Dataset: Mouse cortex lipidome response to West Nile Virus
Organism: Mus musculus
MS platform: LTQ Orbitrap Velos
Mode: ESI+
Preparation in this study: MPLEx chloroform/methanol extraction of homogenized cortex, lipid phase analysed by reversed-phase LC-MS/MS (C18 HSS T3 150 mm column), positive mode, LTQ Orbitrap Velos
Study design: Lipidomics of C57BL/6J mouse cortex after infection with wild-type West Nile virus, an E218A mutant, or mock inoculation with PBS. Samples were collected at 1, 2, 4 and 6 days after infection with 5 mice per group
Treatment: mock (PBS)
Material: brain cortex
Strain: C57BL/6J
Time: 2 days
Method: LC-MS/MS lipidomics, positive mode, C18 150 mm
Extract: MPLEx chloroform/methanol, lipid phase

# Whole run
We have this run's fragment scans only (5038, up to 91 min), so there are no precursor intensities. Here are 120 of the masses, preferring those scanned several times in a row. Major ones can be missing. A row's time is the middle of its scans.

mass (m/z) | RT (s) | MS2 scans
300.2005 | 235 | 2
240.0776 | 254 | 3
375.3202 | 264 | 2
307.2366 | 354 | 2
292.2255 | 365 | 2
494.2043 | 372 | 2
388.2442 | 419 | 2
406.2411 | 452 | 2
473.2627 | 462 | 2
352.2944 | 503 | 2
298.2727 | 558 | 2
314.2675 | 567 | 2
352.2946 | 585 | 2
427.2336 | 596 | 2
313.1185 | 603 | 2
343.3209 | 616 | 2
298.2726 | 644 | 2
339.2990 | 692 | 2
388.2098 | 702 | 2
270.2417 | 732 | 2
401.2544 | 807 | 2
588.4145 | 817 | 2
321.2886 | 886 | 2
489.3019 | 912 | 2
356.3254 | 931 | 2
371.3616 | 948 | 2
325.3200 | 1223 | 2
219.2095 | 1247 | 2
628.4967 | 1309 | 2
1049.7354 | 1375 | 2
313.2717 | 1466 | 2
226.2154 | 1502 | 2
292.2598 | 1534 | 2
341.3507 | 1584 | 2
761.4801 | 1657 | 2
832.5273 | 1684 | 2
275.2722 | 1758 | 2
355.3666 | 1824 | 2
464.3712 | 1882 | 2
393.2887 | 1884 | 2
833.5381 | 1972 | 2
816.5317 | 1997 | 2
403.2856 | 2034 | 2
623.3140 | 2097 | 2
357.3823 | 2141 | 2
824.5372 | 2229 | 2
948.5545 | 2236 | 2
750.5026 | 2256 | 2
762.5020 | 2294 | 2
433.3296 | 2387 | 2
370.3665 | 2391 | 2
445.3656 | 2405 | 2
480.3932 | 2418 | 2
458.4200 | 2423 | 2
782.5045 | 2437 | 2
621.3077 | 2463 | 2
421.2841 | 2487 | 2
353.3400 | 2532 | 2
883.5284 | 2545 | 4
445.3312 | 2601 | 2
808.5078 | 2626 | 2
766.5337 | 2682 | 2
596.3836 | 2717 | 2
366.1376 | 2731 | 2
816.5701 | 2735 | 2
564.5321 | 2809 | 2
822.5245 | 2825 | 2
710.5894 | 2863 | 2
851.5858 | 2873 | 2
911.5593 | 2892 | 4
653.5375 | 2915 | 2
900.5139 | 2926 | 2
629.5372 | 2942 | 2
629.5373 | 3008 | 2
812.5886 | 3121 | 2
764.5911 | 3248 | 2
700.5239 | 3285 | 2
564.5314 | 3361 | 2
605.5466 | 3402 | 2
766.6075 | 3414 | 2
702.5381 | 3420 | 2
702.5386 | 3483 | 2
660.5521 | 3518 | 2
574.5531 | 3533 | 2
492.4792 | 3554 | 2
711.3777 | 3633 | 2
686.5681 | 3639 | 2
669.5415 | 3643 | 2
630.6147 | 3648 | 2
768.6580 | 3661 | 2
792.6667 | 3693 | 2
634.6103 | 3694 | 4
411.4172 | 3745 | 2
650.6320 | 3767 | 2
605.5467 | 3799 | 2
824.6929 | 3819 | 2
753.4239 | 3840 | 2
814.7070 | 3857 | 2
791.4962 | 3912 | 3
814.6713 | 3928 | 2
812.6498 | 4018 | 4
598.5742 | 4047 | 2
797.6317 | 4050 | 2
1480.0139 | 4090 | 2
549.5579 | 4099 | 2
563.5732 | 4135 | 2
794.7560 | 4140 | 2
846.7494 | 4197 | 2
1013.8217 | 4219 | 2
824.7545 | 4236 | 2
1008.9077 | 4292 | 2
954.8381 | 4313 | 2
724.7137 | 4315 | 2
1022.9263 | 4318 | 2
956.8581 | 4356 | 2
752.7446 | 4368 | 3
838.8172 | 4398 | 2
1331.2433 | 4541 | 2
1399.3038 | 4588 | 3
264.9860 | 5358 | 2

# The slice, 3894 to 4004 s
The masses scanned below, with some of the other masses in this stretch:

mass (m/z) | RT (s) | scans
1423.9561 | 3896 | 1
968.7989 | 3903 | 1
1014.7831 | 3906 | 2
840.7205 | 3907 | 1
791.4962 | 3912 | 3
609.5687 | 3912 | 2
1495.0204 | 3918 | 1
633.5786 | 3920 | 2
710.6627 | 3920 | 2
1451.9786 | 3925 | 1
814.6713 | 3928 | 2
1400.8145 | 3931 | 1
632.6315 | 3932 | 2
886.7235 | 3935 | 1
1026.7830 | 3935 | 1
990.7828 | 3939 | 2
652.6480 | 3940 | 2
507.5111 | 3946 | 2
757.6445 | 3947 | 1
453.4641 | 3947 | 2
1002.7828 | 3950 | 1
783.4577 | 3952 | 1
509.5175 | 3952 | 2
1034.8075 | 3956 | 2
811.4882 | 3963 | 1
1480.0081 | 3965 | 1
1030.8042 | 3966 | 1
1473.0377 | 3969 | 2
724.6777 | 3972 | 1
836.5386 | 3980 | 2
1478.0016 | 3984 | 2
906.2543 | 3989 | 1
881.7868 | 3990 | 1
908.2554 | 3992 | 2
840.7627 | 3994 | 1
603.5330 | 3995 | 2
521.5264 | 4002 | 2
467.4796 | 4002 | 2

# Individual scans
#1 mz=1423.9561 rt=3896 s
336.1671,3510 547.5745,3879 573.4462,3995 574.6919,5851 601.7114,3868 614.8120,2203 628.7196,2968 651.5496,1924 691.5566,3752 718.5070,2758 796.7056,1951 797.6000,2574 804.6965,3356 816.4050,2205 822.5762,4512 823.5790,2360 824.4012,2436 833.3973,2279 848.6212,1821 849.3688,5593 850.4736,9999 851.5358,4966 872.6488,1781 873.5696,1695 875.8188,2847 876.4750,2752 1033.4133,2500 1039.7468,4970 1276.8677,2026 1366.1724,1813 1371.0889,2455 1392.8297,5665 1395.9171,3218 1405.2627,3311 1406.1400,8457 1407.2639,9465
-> Tentative composition C79H141O17P2+. Another ion of the same compound would help confirm this.

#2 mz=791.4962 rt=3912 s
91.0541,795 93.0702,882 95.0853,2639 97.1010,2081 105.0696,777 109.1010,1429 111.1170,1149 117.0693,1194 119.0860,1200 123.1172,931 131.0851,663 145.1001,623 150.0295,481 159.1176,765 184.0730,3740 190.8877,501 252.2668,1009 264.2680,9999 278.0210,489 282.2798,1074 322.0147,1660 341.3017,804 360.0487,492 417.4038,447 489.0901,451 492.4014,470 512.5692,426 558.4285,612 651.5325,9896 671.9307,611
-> Low-mass fragments fit 131.0851 C10H11+, 123.1172 C9H15+, 119.0860 C9H11+, 117.0693 C9H9+, 111.1170 C8H15+, 109.1010 C8H13+, 105.0696 C8H9+, 97.1010 C7H13+, 95.0853 C7H11+, 93.0702 C7H9+, 91.0541 C7H7+.

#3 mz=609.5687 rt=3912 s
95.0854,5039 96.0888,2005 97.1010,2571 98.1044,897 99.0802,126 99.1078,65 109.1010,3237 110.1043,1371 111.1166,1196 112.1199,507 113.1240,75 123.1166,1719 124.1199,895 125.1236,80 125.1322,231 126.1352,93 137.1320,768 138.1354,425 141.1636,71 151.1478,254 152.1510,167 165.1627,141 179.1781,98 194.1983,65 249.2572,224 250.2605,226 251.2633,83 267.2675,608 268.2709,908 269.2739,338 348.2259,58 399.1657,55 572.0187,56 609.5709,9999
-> Tentative composition C39H75O4+. What was isolated is the M+2 isotope of that ion. Confidence 0.66.

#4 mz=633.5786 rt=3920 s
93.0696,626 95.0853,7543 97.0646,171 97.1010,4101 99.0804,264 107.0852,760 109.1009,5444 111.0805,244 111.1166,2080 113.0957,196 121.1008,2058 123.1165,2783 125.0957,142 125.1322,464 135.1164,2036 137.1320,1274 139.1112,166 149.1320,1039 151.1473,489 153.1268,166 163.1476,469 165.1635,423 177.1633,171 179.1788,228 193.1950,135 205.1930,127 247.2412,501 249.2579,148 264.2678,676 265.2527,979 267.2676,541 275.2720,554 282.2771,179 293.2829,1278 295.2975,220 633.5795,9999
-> Tentative composition C41H77O4+. Confidence 0.81.
Fragment ions: 93.0696 = C7H9+; 95.0853 = C7H11+; 97.1010 = C7H13+; 107.0852 = C8H11+; 109.1009 = C8H13+; 111.1166 = C8H15+; 121.1008 = C9H13+; 123.1165 = C9H15+; 125.1322 = C9H17+; 135.1164 = C10H15+; 137.1320 = C10H17+; 149.1320 = C11H17+; 151.1473 = C11H19+; 163.1476 = C12H19+; 165.1635 = C12H21+; 247.2412 = C18H31+; 265.2527 = C18H33O+; 267.2676 = C18H35O+; 275.2720 = C20H35+; 293.2829 = C20H37O+; 633.5795 = precursor

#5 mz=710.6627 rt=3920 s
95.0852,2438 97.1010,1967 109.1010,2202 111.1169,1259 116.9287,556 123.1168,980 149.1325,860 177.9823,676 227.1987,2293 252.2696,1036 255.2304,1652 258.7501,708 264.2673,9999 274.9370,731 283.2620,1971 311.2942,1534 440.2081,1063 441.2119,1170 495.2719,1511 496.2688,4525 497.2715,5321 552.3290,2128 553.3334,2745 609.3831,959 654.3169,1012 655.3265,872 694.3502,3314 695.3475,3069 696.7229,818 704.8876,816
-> Low-mass fragments fit 149.1325 C11H17+, 123.1168 C9H15+, 111.1169 C8H15+, 109.1010 C8H13+, 97.1010 C7H13+, 95.0852 C7H11+.

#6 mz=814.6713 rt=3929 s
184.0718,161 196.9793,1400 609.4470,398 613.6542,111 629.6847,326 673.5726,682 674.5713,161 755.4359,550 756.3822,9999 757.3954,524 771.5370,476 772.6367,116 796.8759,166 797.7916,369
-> Tentative composition C54H88NO4+. This scan alone may not settle the call. Much of the strong signal is not assigned to this ion.

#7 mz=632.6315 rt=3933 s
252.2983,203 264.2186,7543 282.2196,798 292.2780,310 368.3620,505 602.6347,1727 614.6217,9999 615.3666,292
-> Tentative composition C42H82NO2+. Confidence 0.75.
Fragment ions: 614.6217 = C42H80NO+ loss of H2O

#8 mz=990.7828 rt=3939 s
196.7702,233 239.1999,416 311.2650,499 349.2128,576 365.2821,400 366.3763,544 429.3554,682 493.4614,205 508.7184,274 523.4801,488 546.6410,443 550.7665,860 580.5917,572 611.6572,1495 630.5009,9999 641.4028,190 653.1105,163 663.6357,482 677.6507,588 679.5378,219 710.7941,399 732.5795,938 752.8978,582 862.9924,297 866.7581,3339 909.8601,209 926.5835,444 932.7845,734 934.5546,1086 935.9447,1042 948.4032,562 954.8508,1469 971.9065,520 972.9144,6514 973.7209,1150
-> Tentative composition C59H109NO8P+. Confidence 0.74.
Fragment ions: 239.1999 = C15H27O2+; 349.2128 = C17H34O5P+; 429.3554 = C25H49O5+; 630.5009 = C39H69NO3P+; 932.7845 = C57H107NO6P+ loss of C2H2O2

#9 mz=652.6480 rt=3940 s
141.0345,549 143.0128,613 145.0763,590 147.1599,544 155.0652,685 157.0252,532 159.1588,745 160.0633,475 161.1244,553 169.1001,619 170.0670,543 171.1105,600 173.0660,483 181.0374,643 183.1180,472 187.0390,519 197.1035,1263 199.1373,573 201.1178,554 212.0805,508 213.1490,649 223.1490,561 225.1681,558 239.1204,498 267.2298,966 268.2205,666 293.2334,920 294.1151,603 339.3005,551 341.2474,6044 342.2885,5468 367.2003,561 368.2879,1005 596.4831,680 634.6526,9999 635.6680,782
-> Low-mass fragments fit 169.1001 C13H13+, 147.1599 C6H19N4+, 145.0763 C9H9N2+.

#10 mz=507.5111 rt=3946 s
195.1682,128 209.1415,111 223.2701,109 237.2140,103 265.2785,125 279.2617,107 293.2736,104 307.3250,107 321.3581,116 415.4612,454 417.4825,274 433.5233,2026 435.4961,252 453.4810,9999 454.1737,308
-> Tentative composition C34H67O2+. This scan alone may not settle the call.

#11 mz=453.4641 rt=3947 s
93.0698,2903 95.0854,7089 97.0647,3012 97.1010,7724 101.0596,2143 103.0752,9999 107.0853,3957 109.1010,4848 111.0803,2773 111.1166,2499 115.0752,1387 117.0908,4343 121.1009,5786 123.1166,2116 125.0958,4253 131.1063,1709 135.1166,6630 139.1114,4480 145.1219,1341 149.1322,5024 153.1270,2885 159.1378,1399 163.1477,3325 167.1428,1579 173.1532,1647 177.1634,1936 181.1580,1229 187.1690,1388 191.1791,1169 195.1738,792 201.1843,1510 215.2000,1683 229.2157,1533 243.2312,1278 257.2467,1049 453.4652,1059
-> Tentatively methyl nonacosanoate, CCCCCCCCCCCCCCCCCCCCCCCCCCCCC(=O)OC or a related isomer (C30H60O2, [M+H]+). Confidence 0.51.
Possible structures for C30H60O2 [M+H]+ (probability): methyl nonacosanoate, CCCCCCCCCCCCCCCCCCCCCCCCCCCCC(=O)OC (0.37); ethyl octacosanoate, CCCCCCCCCCCCCCCCCCCCCCCCCCCC(=O)OCC (0.06); Octyl docosanoate, CCCCCCCCCCCCCCCCCCCCCC(=O)OCCCCCCCC (0.04); none of these (0.53)
Fragment ions: 93.0698 = C7H9+; 95.0854 = C7H11+; 97.0647 = C6H9O+; 97.1010 = C7H13+; 101.0596 = C5H9O2+; 103.0752 = C5H11O2+; 107.0853 = C8H11+; 109.1010 = C8H13+; 111.0803 = C7H11O+; 111.1166 = C8H15+; 115.0752 = C6H11O2+; 117.0908 = C6H13O2+; 121.1009 = C9H13+; 123.1166 = C9H15+; 125.0958 = C8H13O+; 131.1063 = C7H15O2+; 135.1166 = C10H15+; 139.1114 = C9H15O+; 145.1219 = C8H17O2+; 149.1322 = C11H17+; 153.1270 = C10H17O+; 159.1378 = C9H19O2+; 163.1477 = C12H19+; 167.1428 = C11H19O+; 173.1532 = C10H21O2+; 177.1634 = C13H21+; 181.1580 = C12H21O+; 187.1690 = C11H23O2+; 191.1791 = C14H23+; 195.1738 = C13H23O+; 201.1843 = C12H25O2+; 215.2000 = C13H27O2+; 229.2157 = C14H29O2+; 243.2312 = C15H31O2+; 257.2467 = C16H33O2+; 453.4652 = precursor

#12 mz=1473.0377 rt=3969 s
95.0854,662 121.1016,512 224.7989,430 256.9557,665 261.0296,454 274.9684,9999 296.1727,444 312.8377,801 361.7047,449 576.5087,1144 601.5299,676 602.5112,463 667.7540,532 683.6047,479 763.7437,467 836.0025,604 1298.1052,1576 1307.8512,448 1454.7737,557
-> Low-mass fragments fit 121.1016 C9H13+, 95.0854 C7H11+.

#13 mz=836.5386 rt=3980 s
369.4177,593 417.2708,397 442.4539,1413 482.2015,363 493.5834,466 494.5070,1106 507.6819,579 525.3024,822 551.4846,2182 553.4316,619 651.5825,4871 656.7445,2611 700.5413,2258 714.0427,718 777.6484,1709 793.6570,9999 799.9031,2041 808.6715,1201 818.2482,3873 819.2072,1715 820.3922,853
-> Ion formula C46H79NO10P+; adduct and structure open. This scan alone may not settle the call.

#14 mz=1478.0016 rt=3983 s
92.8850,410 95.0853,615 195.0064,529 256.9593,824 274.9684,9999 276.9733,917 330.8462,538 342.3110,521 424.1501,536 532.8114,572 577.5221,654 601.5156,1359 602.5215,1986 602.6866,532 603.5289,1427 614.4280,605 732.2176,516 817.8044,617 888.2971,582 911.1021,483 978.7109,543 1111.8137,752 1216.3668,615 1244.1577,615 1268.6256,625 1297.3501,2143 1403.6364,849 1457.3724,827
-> A weak lead: CL 72:5, C81H148O17P2, [M+Na]+. Confidence 0.58.
Fragment ions: 95.0853 = C7H11+; 274.9684 = C3H10NaO9P2+

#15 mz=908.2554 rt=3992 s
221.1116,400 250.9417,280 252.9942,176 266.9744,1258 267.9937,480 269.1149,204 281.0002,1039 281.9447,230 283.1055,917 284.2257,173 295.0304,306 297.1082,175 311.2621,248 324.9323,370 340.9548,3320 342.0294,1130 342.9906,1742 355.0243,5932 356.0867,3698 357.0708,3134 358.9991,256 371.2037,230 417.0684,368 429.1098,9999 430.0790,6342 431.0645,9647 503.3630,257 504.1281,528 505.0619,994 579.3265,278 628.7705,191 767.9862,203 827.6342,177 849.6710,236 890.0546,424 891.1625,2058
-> Reads as siloxane background ion. This scan alone may not settle the call. Confidence 0.93.

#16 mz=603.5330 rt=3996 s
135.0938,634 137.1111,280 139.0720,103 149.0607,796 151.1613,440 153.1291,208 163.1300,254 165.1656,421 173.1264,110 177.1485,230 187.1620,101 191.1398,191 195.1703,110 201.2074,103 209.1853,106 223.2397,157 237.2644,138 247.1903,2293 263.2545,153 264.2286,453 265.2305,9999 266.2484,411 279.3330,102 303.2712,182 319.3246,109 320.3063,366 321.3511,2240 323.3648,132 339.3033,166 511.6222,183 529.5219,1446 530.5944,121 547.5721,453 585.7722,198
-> Ion formula C39H71O4+; adduct and structure open. This scan alone may not settle the call.

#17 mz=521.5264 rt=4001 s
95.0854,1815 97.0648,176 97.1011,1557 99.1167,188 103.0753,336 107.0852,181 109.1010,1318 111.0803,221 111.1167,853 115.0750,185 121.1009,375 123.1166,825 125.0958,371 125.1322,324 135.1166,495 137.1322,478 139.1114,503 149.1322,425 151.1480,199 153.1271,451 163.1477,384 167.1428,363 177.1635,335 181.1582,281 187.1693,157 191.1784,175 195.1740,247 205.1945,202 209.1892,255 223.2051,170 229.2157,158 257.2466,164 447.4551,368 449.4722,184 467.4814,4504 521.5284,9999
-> Reads as inorganic or metal-containing ion. This scan alone may not settle the call. Confidence 0.78.

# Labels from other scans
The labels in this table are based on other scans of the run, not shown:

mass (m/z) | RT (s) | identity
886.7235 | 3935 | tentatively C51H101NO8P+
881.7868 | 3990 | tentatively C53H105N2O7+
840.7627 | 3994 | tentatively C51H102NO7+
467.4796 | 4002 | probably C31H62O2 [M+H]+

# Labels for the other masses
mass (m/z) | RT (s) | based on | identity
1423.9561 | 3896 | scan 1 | tentatively C79H141O17P2+
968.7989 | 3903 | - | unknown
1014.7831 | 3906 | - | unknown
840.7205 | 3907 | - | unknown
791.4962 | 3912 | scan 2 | unknown
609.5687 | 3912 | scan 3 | perhaps an isotope peak of C39H75O4+
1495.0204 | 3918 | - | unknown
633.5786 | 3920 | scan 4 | tentatively C41H77O4+
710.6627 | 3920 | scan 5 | unknown
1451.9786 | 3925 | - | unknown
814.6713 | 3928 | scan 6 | tentatively C54H88NO4+ (the spectrum may be mixed)
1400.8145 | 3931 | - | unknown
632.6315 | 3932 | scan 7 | tentatively C42H82NO2+
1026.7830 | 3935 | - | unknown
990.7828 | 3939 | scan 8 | tentatively C59H109NO8P+
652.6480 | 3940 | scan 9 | unknown
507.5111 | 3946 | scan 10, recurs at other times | tentatively C34H67O2+ (perhaps background, or a peak's tail)
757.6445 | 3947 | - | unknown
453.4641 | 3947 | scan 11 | tentatively methyl nonacosanoate or an isomer, C30H60O2 [M+H]+
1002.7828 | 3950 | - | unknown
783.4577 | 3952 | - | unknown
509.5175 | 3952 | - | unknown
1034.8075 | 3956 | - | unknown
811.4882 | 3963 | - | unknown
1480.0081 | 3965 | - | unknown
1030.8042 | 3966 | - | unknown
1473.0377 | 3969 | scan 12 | unknown
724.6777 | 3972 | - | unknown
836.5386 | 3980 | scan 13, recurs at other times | probably C46H79NO10P+ (perhaps background, or a peak's tail)
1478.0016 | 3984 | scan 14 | tentatively CL 72:5, C81H148O17P2 [M+Na]+
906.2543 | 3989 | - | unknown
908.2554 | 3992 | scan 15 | probably a siloxane background ion
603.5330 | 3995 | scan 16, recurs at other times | probably C39H71O4+ (perhaps background, or a peak's tail)
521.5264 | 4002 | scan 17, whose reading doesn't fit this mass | unknown